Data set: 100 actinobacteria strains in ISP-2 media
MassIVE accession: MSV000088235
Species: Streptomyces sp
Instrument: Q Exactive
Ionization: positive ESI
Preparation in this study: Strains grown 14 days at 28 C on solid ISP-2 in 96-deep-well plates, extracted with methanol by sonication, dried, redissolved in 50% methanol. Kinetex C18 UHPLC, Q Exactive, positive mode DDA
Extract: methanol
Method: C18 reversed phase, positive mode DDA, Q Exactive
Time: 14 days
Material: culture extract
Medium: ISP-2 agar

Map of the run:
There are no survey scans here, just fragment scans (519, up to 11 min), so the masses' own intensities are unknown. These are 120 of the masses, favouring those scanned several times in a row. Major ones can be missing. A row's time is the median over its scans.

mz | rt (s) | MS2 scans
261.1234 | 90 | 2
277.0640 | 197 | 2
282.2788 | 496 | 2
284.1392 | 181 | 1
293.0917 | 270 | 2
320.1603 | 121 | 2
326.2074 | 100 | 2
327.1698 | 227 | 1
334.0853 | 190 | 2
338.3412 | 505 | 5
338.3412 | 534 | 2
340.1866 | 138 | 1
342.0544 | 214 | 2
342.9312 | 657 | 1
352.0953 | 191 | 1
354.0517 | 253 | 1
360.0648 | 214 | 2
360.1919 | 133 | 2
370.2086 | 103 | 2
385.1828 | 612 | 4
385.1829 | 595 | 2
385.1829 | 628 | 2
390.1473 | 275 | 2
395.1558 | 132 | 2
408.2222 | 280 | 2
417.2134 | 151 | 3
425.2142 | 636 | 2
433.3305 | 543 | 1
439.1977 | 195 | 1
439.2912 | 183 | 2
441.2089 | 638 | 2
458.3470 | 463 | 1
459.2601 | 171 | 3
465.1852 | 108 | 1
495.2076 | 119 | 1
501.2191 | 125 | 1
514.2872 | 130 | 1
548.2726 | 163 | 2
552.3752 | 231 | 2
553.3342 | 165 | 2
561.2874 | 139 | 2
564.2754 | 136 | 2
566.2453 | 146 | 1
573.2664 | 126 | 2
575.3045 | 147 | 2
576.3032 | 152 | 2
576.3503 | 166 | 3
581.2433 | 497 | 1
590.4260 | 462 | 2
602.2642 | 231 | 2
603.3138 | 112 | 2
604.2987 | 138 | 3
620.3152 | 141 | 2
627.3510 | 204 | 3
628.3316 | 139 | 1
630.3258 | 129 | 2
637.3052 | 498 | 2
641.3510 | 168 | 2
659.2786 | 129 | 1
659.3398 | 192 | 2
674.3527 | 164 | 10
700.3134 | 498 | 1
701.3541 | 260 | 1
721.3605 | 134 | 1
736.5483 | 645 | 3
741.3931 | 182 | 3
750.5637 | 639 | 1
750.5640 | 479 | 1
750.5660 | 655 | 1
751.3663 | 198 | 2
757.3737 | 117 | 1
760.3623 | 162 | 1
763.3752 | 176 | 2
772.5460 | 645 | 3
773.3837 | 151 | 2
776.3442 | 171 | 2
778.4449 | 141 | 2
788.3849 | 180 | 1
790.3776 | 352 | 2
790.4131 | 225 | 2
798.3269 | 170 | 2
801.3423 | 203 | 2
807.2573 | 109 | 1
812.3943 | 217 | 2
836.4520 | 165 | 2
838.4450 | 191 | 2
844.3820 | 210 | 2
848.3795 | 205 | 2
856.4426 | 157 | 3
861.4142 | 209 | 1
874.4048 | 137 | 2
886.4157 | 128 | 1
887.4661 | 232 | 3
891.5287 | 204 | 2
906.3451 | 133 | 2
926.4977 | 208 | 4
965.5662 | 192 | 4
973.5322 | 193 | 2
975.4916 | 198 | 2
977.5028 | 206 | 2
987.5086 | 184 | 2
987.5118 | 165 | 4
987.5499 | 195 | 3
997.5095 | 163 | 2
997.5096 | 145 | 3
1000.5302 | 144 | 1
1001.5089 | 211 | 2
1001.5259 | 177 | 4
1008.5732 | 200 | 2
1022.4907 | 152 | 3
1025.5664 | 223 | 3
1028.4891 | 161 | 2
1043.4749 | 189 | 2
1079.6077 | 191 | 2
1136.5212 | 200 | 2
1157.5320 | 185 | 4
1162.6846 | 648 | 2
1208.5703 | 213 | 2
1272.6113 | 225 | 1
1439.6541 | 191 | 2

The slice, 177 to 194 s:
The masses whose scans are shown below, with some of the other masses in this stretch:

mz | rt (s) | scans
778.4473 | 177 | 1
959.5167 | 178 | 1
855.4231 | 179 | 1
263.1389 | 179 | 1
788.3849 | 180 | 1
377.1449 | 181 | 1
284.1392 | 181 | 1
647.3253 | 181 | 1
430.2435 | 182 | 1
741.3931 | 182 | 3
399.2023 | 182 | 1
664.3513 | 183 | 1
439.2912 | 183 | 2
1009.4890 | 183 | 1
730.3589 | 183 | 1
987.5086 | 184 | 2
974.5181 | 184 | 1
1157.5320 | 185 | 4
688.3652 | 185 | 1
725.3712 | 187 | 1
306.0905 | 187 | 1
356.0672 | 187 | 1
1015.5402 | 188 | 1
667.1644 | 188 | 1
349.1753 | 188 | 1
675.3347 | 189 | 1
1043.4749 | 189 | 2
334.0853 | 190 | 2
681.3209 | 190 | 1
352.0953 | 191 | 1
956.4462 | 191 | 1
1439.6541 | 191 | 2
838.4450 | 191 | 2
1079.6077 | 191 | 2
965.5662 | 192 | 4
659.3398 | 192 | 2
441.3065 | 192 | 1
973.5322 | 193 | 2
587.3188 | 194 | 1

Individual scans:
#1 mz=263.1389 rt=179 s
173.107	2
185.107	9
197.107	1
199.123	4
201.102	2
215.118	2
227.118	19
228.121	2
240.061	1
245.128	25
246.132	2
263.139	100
Composition C14H19N2O3+; not identified further. May be an in-source fragment. Confidence 1.00.

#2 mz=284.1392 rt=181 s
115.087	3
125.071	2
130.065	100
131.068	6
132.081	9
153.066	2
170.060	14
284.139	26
Fragment formulas: 170.060 C11H8NO+, 132.081 C9H10N+, 130.065 C9H8N+. cyclo(L-Trp-L-Pro), C16H17N3O2, [M+H]+, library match (level 2). SMILES O=C1NC(Cc2c[nH]c3ccccc23)C(=O)N2CCCC12. Class: Organic acids and derivatives / Carboxylic acids and derivatives.

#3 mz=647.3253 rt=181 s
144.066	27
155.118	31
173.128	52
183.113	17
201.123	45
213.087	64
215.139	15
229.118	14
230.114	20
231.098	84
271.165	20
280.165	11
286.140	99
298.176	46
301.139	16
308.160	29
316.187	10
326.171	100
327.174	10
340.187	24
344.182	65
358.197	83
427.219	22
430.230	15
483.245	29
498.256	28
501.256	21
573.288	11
Fragments with one fitting formula: 144.066 C6H10NO3+.

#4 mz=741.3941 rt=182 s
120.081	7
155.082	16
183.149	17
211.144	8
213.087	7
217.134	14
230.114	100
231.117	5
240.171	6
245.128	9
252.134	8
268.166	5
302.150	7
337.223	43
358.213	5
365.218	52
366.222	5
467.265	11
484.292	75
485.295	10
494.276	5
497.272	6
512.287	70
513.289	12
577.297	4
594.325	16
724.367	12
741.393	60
Mass differences fit NH3 to 724.367. Tentatively CCC(C)C(NC(=O)C1CCCN1C(=O)CNC(=O)C1CCCN1C(=O)C(N)Cc1ccccc1)C(=O)N1CCCC1C(=O)NC(CC(N)=O)C(=O)O or a related isomer (C36H52N8O9, [M+H]+). Confidence 0.55.

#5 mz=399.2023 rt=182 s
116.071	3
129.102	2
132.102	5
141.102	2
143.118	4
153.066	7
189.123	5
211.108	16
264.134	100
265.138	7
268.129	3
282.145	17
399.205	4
Ion formula probably C21H27N4O4+. Confidence 0.65.

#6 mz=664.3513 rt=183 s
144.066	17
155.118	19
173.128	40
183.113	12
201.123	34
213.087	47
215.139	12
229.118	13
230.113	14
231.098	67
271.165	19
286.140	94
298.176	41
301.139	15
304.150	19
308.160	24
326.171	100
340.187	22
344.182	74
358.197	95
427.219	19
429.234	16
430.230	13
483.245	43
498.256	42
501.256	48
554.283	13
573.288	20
Mass differences fit C3H9NO2 to 573.288. Fragments with one fitting formula: 144.066 C6H10NO3+.

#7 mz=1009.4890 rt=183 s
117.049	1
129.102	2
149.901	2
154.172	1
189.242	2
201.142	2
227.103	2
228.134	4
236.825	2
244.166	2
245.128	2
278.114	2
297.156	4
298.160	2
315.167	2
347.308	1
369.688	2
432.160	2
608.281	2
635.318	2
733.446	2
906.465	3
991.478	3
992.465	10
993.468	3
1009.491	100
Mass differences fit NH3 to 992.465, H2O to 991.478.

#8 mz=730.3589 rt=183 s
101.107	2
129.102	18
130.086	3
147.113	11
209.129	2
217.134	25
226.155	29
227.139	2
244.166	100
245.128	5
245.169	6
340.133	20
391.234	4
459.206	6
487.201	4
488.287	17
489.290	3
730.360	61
Peaks explained: 244.166 C11H22N3O3+, 226.155 C11H20N3O2+, 217.134 C13H17N2O+. C35H52N7O8S+; most likely C35H51N7O8S as [M+H]+. No structure assigned. Confidence 0.96.
Chance of each structure for C35H51N7O8S [M+H]+:
  0.23 CSCCC(NC(=O)C1CCC(=O)N1)C(=O)N1CCCC1C(=O)NC(Cc1ccccc1)C(=O)N1CCCC1C(=O)NC(CCCCN)C(=O)O (in silico)
  0.77 not listed

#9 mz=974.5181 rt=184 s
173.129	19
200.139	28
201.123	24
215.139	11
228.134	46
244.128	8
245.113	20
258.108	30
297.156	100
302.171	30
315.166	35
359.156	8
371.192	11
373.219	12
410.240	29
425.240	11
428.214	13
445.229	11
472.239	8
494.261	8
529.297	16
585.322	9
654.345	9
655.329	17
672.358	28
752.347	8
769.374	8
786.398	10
Fragments with one fitting formula: 173.129 C8H17N2O2+.

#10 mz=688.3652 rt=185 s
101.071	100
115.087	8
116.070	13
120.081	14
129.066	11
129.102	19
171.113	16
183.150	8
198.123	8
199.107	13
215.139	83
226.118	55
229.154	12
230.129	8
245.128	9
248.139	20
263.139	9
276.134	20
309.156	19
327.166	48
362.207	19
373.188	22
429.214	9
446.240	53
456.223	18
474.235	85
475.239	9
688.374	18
Fragments with one fitting formula: 129.066 C5H9N2O2+, 120.081 C8H10N+, 116.070 C5H10NO2+, 115.087 C5H11N2O+, 101.071 C4H9N2O+.

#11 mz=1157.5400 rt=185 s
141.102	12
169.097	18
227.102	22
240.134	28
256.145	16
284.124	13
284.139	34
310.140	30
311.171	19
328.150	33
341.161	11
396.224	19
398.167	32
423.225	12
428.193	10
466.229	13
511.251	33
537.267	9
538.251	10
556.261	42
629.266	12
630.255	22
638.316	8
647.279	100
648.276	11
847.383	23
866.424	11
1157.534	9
Fragments with one fitting formula: 141.102 C7H13N2O+.

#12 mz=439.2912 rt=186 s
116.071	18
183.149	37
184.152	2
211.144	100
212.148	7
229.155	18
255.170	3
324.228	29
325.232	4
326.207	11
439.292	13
Assigned product ions: 324.228 C17H30N3O3+, 211.144 C11H19N2O2+, 183.149 C10H19N2O+. C22H39N4O5+; most likely C22H38N4O5 as [M+H]+. No structure assigned. Confidence 0.97. Class: Polypeptides.
Chance of each structure for C22H38N4O5 [M+H]+:
  0.07 CC(C)CC(N)C(=O)N1CCCC1C(=O)NC(CC(C)C)C(=O)N1CCCC1C(=O)O (in silico)
  0.04 CCC(C)C(N)C(=O)N1CCCC1C(=O)NC(CC(C)C)C(=O)N1CCCC1C(=O)O (in silico)
  0.03 CCC(C)C(NC(=O)C1CCCN1C(=O)C(N)CC(C)C)C(=O)N1CCCC1C(=O)O (in silico)
  0.86 not listed

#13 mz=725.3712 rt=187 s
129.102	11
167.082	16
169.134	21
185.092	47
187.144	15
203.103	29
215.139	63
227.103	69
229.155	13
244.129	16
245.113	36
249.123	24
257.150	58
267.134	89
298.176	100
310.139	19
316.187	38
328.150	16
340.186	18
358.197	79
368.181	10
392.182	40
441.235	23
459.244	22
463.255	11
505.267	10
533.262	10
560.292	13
Ion formula probably C33H53N6O12+. Confidence 0.57.
Chance of each structure for C33H52N6O12 [M+H]+:
  0.20 CCC(C)C(NC(=O)C(N)C(C)O)C(=O)NC(C(=O)NC(Cc1ccc(O)cc1)C(=O)NC(CC(=O)O)C(=O)NC(CC(C)C)C(=O)O)C(C)O
  0.80 not listed

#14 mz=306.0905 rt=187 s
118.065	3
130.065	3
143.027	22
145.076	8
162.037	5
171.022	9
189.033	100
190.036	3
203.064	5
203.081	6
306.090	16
Fragment formulas: 203.081 C11H11N2O2+, 203.064 C11H11N2S+, 189.033 C6H9N2O3S+, 171.022 C6H7N2O2S+, 145.076 C9H9N2+, 143.027 C5H7N2OS+. Ion formula probably C14H16N3O3S+. Confidence 0.51.

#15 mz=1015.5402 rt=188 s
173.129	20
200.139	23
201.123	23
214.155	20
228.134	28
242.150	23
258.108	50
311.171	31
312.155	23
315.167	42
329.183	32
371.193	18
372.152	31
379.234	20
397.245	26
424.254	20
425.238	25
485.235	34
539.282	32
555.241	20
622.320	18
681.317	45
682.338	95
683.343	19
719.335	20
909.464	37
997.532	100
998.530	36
Mass differences fit H2O to 997.532. Ion formula probably C48H75N10O14+. This ion alone may not settle the call. Confidence 0.53.

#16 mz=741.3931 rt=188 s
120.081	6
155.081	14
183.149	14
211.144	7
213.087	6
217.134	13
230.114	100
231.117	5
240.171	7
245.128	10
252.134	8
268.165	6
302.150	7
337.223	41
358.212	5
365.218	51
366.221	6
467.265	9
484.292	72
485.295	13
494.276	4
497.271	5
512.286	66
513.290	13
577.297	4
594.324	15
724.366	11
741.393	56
Mass differences fit NH3 to 724.366. Assigned product ions: 594.324 C27H44N7O8+, 230.114 C9H16N3O4+. C36H53N8O9+; most likely C36H52N8O9 as [M+H]+. No structure assigned. Confidence 0.85.
Chance of each structure for C36H52N8O9 [M+H]+:
  0.47 CCC(C)C(NC(=O)C1CCCN1C(=O)CNC(=O)C1CCCN1C(=O)C(N)Cc1ccccc1)C(=O)N1CCCC1C(=O)NC(CC(N)=O)C(=O)O
  0.53 not listed

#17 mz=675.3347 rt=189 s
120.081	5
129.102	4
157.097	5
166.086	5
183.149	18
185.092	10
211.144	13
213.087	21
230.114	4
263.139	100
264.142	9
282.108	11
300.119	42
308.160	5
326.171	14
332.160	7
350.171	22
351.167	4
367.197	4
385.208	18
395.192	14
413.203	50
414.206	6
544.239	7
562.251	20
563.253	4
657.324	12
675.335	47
Fragments: 562.251 C26H36N5O9+, 413.203 C18H29N4O7+, 350.171 C17H24N3O5+, 300.119 C12H18N3O6+, 263.139 C14H19N2O3+, 213.087 C9H13N2O4+. C32H47N6O10+; most likely C32H46N6O10 as [M+H]+. No structure assigned. Confidence 0.94. Class: Peptidomimetics.

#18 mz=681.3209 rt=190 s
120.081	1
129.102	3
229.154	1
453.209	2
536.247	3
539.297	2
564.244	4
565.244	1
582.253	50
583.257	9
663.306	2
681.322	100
C32H46N6NaO9+; most likely C32H46N6O9 as [M+Na]+. No structure assigned. Confidence 0.84.

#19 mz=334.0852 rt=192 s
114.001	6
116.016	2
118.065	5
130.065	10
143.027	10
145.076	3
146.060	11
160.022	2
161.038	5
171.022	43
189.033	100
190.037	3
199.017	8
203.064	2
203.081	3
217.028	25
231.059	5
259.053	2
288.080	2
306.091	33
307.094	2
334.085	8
C15H16N3O4S+; most likely C15H15N3O4S as [M+H]+. No structure assigned. Confidence 0.88. Class: Carboxylic acids and derivatives.
Chance of each structure for C15H15N3O4S [M+H]+:
  0.15 O=C(O)CNC(=O)C1CSC(c2c[nH]c3ccccc23)C(=O)N1 (in silico)
  0.03 O=CN1C(C(=O)NCC(=O)O)CSC1c1c[nH]c2ccccc12 (in silico)
  0.82 not listed

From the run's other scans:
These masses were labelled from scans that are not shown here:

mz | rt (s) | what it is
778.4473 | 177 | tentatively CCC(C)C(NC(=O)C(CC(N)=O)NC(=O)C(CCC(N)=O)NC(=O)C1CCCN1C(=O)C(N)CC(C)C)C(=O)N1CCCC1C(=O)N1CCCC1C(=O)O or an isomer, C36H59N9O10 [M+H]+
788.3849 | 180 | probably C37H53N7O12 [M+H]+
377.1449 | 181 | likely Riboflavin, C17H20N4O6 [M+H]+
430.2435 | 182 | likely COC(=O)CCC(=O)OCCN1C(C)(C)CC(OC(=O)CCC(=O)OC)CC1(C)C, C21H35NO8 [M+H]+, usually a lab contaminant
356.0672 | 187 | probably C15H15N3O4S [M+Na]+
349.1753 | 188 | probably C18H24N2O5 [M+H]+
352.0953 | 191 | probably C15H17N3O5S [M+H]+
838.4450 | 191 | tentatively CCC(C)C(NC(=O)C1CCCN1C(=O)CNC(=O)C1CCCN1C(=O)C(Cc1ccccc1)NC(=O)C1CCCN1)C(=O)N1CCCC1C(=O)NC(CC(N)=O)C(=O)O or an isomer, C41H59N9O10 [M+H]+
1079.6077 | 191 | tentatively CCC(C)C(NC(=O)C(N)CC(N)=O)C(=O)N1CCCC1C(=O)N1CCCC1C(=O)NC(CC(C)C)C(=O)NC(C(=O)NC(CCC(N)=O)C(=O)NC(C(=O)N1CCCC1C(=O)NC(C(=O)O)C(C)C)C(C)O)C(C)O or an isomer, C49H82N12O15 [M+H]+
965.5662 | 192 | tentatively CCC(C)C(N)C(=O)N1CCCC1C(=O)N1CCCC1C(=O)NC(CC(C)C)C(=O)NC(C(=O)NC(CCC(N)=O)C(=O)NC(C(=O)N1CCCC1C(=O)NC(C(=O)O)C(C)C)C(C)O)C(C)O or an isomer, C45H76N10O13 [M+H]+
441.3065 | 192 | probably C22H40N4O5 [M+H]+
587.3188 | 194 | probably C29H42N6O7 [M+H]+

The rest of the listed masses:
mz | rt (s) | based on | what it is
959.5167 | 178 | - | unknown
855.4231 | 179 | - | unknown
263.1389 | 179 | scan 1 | C14H19N2O3+
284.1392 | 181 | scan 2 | putatively cyclo(L-Trp-L-Pro), C16H17N3O2 [M+H]+
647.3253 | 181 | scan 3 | unknown
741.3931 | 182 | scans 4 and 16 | tentatively CCC(C)C(NC(=O)C1CCCN1C(=O)CNC(=O)C1CCCN1C(=O)C(N)Cc1ccccc1)C(=O)N1CCCC1C(=O)NC(CC(N)=O)C(=O)O or an isomer, C36H52N8O9 [M+H]+
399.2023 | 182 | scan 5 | tentatively C21H27N4O4+
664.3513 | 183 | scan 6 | unknown
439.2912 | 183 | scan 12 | probably C22H38N4O5 [M+H]+
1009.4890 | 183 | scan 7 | unknown
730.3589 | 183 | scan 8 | probably C35H51N7O8S [M+H]+
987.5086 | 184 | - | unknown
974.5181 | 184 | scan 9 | unknown
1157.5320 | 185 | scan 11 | unknown
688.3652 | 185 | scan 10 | unknown
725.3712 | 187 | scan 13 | tentatively C33H53N6O12+
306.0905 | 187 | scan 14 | tentatively C14H16N3O3S+
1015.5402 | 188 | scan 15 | tentatively C48H75N10O14+
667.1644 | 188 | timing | probably [2M+H]+ of the molecule that gives 356.0672 (C15H15N3O4S)
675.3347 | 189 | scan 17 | probably C32H46N6O10 [M+H]+
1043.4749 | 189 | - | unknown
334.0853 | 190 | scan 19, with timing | probably [M+H-H2O]+ of the molecule that gives 352.0953 (C15H17N3O5S)
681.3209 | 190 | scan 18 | probably C32H46N6O9 [M+Na]+
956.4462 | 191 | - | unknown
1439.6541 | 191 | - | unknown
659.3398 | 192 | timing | probably [M+H]+ of the molecule that gives 681.3209 (C32H46N6O9)
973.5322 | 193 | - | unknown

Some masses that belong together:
- At 187 s, 2 masses probably come from one molecule, C15H15N3O4S: 356.0672 [M+Na]+ and 667.1644 [2M+H]+.
- At 190 s, 2 masses probably come from one molecule, C32H46N6O9: 681.3209 [M+Na]+ and 659.3398 [M+H]+.
- At 191 s, 2 masses probably come from one molecule, C15H17N3O5S: 352.0953 [M+H]+ and 334.0853 [M+H-H2O]+.